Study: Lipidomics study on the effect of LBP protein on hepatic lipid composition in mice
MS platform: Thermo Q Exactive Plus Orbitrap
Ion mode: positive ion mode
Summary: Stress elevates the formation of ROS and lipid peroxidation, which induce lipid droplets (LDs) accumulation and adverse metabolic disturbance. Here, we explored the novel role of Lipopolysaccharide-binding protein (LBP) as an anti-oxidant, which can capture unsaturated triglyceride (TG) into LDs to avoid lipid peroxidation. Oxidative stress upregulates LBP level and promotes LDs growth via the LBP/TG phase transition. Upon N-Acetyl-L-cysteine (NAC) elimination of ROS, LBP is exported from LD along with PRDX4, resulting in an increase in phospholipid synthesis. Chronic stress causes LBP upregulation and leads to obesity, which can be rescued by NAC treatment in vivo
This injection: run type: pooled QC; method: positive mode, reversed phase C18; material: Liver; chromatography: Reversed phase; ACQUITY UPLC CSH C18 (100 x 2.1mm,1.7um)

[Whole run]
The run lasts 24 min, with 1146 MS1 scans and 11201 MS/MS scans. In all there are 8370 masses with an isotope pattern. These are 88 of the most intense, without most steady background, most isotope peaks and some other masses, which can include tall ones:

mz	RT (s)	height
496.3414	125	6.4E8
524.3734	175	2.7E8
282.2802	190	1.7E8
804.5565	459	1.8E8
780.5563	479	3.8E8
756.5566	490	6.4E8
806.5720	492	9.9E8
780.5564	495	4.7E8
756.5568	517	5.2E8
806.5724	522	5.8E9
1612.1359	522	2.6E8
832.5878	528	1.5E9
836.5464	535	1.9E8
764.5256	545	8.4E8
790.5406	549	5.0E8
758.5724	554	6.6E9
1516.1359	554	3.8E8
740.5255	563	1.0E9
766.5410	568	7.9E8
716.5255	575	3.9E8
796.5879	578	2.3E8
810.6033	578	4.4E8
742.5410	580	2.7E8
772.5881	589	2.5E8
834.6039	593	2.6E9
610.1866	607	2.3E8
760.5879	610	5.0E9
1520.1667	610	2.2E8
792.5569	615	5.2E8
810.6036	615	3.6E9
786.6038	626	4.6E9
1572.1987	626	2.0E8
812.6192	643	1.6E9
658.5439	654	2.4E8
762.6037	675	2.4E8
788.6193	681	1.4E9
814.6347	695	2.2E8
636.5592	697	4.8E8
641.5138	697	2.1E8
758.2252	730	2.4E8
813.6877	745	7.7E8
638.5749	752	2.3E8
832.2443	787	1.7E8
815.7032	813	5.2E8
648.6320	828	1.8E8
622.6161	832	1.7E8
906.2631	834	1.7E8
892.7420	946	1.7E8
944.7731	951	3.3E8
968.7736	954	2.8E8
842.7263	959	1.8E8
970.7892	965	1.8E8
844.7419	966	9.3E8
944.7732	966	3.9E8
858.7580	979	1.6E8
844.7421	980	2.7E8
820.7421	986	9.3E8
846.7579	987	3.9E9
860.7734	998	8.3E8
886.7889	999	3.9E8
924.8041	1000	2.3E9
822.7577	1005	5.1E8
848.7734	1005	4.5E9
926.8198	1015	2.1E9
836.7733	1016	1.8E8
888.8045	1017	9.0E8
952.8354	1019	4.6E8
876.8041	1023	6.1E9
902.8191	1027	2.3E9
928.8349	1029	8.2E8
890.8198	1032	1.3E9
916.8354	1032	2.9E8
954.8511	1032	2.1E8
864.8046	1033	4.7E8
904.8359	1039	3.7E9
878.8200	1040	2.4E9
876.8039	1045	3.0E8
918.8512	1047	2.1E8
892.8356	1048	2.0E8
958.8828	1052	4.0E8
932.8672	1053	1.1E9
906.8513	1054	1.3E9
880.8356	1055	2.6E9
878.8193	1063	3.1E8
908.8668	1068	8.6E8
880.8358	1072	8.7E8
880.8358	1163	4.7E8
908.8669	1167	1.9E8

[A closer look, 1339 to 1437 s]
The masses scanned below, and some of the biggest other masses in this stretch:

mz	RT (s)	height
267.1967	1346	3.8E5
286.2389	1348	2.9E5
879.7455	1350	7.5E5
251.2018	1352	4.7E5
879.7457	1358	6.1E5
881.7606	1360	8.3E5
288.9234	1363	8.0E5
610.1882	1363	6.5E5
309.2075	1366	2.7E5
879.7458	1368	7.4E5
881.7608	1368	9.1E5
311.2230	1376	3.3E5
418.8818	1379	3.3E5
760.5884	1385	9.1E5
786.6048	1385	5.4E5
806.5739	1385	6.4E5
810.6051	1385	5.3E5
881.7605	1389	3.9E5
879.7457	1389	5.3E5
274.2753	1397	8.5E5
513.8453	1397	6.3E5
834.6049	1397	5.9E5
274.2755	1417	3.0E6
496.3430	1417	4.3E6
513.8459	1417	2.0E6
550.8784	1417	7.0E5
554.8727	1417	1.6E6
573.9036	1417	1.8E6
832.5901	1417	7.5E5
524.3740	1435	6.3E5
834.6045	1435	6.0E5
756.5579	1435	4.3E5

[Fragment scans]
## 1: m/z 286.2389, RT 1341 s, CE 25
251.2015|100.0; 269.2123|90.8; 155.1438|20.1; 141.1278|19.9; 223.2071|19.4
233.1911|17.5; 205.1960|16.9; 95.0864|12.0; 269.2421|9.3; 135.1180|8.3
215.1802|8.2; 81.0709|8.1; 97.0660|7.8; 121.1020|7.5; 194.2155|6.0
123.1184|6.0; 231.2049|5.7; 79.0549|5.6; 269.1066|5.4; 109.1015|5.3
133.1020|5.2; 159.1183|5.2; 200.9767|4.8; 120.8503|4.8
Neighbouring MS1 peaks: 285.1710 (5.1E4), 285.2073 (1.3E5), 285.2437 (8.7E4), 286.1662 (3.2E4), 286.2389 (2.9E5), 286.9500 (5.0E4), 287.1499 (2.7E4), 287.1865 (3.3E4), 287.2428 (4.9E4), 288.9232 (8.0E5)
Likely formula C16H28O3 ([M+NH4]+, ion C16H32NO3+). Estimated probability 0.85.
Annotated peaks: 269.2123: C16H29O3+ (loss of NH3); 251.2015: C16H27O2+ (loss of H2O + NH3); 233.1911: C16H25O+ (loss of 2 H2O + NH3); 223.2071: C15H27O+ (loss of CH5NO2); 215.1802: C16H23+; 205.1960: C15H25+; 155.1438: C10H19O+; 141.1278: C9H17O+; 135.1180: C10H15+; 133.1020: C10H13+; 123.1184: C9H15+; 121.1020: C9H13+; 109.1015: C8H13+; 97.0660: C6H9O+; 95.0864: C7H11+; 81.0709: C6H9+; 79.0549: C6H7+

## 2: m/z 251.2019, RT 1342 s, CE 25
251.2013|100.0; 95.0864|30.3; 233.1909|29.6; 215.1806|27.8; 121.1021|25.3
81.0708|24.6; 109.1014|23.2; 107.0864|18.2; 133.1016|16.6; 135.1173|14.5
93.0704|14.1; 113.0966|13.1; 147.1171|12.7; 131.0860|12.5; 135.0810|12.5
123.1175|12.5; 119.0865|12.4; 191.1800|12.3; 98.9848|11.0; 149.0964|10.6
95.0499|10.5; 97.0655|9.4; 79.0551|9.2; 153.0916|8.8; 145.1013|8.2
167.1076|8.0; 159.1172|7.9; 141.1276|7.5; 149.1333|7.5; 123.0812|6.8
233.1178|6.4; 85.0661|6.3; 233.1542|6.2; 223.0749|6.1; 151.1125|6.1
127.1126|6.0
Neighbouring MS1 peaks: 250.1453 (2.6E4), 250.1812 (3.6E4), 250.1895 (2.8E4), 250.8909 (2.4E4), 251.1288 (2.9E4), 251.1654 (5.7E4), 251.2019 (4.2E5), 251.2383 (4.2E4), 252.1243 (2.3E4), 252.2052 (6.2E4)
Composition C16H27O2+; not identified further. Estimated probability 1.00.
Annotated peaks: 251.2013: C16H27O2+ precursor; 233.1909: C16H25O+ (loss of H2O); 215.1806: C16H23+ (loss of 2 H2O); 191.1800: C14H23+ (loss of C2H4O2); 167.1076: C10H15O2+ (loss of C6H12); 153.0916: C9H13O2+ (loss of C7H14); 151.1125: C10H15O+; 149.1333: C11H17+; 149.0964: C10H13O+; 147.1171: C11H15+; 141.1276: C9H17O+; 135.1173: C10H15+; 135.0810: C9H11O+; 133.1016: C10H13+; 131.0860: C10H11+; 127.1126: C8H15O+; 123.1175: C9H15+; 123.0812: C8H11O+; 121.1021: C9H13+; 119.0865: C9H11+; 113.0966: C7H13O+; 109.1014: C8H13+; 107.0864: C8H11+; 97.0655: C6H9O+; 95.0864: C7H11+; 95.0499: C6H7O+; 93.0704: C7H9+; 85.0661: C5H9O+; 81.0708: C6H9+; 79.0551: C6H7+

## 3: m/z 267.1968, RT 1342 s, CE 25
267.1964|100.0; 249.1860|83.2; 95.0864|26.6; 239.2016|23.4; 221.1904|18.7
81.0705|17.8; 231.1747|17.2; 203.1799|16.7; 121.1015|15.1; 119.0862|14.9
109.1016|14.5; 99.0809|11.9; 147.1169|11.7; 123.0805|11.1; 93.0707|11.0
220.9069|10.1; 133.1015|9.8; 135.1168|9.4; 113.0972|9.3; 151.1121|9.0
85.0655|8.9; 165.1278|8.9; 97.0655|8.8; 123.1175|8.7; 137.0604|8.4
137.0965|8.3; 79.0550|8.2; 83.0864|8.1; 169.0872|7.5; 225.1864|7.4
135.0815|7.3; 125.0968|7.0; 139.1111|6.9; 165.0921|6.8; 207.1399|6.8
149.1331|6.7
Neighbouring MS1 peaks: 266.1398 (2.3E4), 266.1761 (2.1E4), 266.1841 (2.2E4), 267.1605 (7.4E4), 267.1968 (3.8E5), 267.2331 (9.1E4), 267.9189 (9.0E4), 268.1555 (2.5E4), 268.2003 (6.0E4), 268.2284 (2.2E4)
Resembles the [M+H]+ spectrum of FA 18:2;O (m/z 297.2424); the precursor differs by -C2H6. So [M+H]+ of C16H26O3. The formula is firmer than the structure.
Annotated peaks: 267.1964: C16H27O3+ precursor; 249.1860: C16H25O2+ (loss of H2O); 165.1278: C11H17O+; 165.0921: C10H13O2+; 151.1121: C10H15O+; 149.1331: C11H17+; 137.0965: C9H13O+; 135.0815: C9H11O+; 133.1015: C10H13+; 123.1175: C9H15+; 123.0805: C8H11O+; 121.1015: C9H13+; 119.0862: C9H11+; 109.1016: C8H13+; 99.0809: C6H11O+; 97.0655: C6H9O+; 95.0864: C7H11+; 93.0707: C7H9+; 83.0864: C6H11+; 81.0705: C6H9+; 79.0550: C6H7+

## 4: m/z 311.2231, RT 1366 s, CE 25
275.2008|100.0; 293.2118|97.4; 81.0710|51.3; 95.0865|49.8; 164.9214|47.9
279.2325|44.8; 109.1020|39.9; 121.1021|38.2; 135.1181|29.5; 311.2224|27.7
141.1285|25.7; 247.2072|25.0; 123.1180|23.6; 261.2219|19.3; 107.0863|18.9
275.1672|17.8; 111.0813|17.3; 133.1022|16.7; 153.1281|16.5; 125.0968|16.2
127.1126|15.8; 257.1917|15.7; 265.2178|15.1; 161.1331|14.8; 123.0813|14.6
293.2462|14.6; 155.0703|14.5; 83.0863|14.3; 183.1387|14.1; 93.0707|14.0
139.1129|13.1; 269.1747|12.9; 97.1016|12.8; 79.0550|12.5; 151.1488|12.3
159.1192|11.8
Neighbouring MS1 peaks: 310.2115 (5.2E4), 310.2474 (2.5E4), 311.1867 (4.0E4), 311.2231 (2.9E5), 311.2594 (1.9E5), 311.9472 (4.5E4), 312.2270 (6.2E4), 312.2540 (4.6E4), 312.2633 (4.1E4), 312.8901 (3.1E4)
Composition C18H31O4+; not identified further. Estimated probability 1.00. The spectrum may be mixed.
Annotated peaks: 311.2224: C18H31O4+ precursor; 265.2178: C17H29O2+ (loss of CH2O2); 257.1917: C18H25O+ (loss of 3 H2O); 247.2072: C17H27O+ (loss of CH2O2 + H2O); 183.1387: C11H19O2+; 161.1331: C12H17+; 153.1281: C10H17O+; 151.1488: C11H19+; 141.1285: C9H17O+; 139.1129: C9H15O+; 135.1181: C10H15+; 133.1022: C10H13+; 127.1126: C8H15O+; 125.0968: C8H13O+; 123.1180: C9H15+; 123.0813: C8H11O+; 121.1021: C9H13+; 111.0813: C7H11O+; 109.1020: C8H13+; 107.0863: C8H11+; 97.1016: C7H13+; 95.0865: C7H11+; 93.0707: C7H9+; 83.0863: C6H11+; 81.0710: C6H9+; 79.0550: C6H7+

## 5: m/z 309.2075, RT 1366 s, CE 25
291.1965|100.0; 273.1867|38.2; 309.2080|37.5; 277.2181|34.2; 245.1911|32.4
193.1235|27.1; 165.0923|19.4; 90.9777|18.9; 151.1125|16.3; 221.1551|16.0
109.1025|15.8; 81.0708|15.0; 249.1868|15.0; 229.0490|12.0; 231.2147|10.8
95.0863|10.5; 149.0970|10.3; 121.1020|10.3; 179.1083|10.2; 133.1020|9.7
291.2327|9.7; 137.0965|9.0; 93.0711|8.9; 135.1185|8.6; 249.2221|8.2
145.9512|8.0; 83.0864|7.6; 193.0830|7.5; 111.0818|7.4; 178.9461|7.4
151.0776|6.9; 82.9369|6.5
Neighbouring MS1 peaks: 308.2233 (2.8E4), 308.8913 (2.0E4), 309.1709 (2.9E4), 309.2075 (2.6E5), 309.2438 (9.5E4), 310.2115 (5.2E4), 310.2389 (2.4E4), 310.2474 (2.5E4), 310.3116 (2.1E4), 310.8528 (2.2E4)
Composition C18H29O4+; not identified further. Estimated probability 0.98.
Annotated peaks: 309.2080: C18H29O4+ precursor; 273.1867: C18H25O2+ (loss of 2 H2O); 249.1868: C16H25O2+ (loss of C2H4O2); 245.1911: C17H25O+ (loss of CH2O2 + H2O); 221.1551: C14H21O2+ (loss of C4H8O2); 193.1235: C12H17O2+; 179.1083: C11H15O2+; 165.0923: C10H13O2+; 151.1125: C10H15O+; 149.0970: C10H13O+; 137.0965: C9H13O+; 135.1185: C10H15+; 133.1020: C10H13+; 121.1020: C9H13+; 111.0818: C7H11O+; 109.1025: C8H13+; 95.0863: C7H11+; 93.0711: C7H9+; 83.0864: C6H11+; 81.0708: C6H9+

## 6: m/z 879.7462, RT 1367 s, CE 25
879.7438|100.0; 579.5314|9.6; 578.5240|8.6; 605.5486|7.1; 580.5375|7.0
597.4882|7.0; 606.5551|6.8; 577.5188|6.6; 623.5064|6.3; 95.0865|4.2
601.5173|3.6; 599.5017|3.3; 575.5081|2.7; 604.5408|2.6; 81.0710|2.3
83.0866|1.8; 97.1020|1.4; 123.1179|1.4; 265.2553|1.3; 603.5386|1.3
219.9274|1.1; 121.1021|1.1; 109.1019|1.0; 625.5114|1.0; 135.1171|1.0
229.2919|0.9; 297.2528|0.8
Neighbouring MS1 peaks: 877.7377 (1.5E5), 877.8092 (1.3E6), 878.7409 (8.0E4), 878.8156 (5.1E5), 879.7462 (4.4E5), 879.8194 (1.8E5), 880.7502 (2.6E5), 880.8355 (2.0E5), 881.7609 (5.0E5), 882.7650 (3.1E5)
Composition C55H100NaO6+; not identified further. A better scan would help confirm this.

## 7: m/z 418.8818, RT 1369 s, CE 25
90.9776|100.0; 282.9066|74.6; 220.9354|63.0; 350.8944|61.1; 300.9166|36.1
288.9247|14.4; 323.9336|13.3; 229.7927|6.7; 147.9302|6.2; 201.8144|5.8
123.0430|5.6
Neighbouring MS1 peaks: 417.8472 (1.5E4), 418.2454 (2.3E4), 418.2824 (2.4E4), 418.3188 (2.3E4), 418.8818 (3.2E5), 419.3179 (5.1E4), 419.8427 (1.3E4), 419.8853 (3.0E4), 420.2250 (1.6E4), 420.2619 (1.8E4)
Reads as inorganic or metal-containing ion. Estimated probability 0.80.

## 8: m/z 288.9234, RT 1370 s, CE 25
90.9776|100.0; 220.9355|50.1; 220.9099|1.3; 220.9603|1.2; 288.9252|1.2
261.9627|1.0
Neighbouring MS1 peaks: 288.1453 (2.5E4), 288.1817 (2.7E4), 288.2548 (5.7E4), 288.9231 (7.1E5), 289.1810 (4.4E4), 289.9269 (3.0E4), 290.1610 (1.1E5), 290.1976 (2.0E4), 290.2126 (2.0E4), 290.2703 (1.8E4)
Reads as inorganic or metal-containing ion. Estimated probability 0.65.

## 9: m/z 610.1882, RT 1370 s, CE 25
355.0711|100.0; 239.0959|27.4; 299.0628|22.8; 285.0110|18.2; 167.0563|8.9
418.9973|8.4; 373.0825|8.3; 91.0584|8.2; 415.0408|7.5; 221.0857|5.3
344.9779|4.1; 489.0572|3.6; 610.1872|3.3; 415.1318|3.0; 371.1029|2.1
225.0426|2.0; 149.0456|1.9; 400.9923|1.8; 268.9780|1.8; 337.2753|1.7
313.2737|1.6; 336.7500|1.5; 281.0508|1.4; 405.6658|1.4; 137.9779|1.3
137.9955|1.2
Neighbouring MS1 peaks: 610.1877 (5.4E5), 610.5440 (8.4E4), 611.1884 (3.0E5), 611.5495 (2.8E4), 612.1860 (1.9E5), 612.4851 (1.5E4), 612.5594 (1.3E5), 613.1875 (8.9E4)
Reads as siloxane background ion. Estimated probability 0.95.

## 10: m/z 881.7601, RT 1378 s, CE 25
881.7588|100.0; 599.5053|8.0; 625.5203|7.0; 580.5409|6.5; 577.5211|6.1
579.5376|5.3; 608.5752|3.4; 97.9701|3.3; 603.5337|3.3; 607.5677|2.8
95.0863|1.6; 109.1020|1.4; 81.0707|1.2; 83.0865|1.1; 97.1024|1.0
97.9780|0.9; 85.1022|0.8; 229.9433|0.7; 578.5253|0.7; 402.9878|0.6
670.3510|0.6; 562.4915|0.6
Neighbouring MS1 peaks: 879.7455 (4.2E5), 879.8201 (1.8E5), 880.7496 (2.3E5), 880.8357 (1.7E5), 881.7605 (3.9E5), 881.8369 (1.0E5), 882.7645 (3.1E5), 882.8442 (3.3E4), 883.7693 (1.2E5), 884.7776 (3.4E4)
Likely formula C55H102O6 ([M+Na]+, ion C55H102NaO6+). Estimated probability 0.94. Class: Glycerolipids.
Annotated peaks: 881.7588: C55H102NaO6+ precursor; 625.5203: C39H70NaO4+; 607.5677: C37H76NaO4+; 599.5053: C37H68NaO4+; 109.1020: C8H13+; 97.1024: C7H13+; 95.0863: C7H11+; 85.1022: C6H13+; 83.0865: C6H11+; 81.0707: C6H9+

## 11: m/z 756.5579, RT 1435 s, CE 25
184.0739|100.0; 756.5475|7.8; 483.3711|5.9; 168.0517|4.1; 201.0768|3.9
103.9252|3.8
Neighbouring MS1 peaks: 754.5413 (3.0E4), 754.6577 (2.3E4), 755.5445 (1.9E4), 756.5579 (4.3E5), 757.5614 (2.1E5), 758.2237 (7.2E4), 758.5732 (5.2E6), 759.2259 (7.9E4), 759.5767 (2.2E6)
Fragments are those of a phosphatidylcholine. Mass fits PC 34:3, C42H78NO8P, as [M+H]+.
Annotated peaks: 184.0739: C5H15NO4P+

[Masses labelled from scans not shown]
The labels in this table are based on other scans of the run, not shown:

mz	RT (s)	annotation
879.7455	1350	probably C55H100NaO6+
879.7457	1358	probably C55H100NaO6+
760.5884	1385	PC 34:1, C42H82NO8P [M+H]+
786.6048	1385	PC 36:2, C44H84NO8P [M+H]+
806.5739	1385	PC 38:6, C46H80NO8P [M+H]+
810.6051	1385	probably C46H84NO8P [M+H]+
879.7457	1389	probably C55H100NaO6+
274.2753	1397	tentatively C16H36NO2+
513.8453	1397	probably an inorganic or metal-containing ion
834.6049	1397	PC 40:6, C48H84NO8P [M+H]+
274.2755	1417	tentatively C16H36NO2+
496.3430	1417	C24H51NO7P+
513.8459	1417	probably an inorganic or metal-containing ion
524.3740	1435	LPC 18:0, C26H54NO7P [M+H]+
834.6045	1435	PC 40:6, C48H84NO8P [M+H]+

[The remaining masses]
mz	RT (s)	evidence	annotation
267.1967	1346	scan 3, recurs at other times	probably C16H26O3 [M+H]+ (perhaps background, or a peak's tail)
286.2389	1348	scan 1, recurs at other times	probably C16H28O3 [M+NH4]+ (perhaps background, or a peak's tail)
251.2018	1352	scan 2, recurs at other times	C16H27O2+ (perhaps background, or a peak's tail)
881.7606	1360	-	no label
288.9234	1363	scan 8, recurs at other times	probably an inorganic or metal-containing ion (perhaps background, or a peak's tail)
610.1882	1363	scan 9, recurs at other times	probably a siloxane background ion (perhaps background, or a peak's tail)
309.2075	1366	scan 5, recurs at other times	C18H29O4+ (perhaps background, or a peak's tail)
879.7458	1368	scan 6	probably C55H100NaO6+
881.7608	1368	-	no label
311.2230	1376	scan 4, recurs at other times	C18H31O4+ (the spectrum may be mixed) (perhaps background, or a peak's tail)
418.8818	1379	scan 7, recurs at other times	probably an inorganic or metal-containing ion (perhaps background, or a peak's tail)
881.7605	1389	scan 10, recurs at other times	probably C55H102O6 [M+Na]+ (perhaps background, or a peak's tail)
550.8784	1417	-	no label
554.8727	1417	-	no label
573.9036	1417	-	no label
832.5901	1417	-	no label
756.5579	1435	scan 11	PC 34:3, C42H78NO8P [M+H]+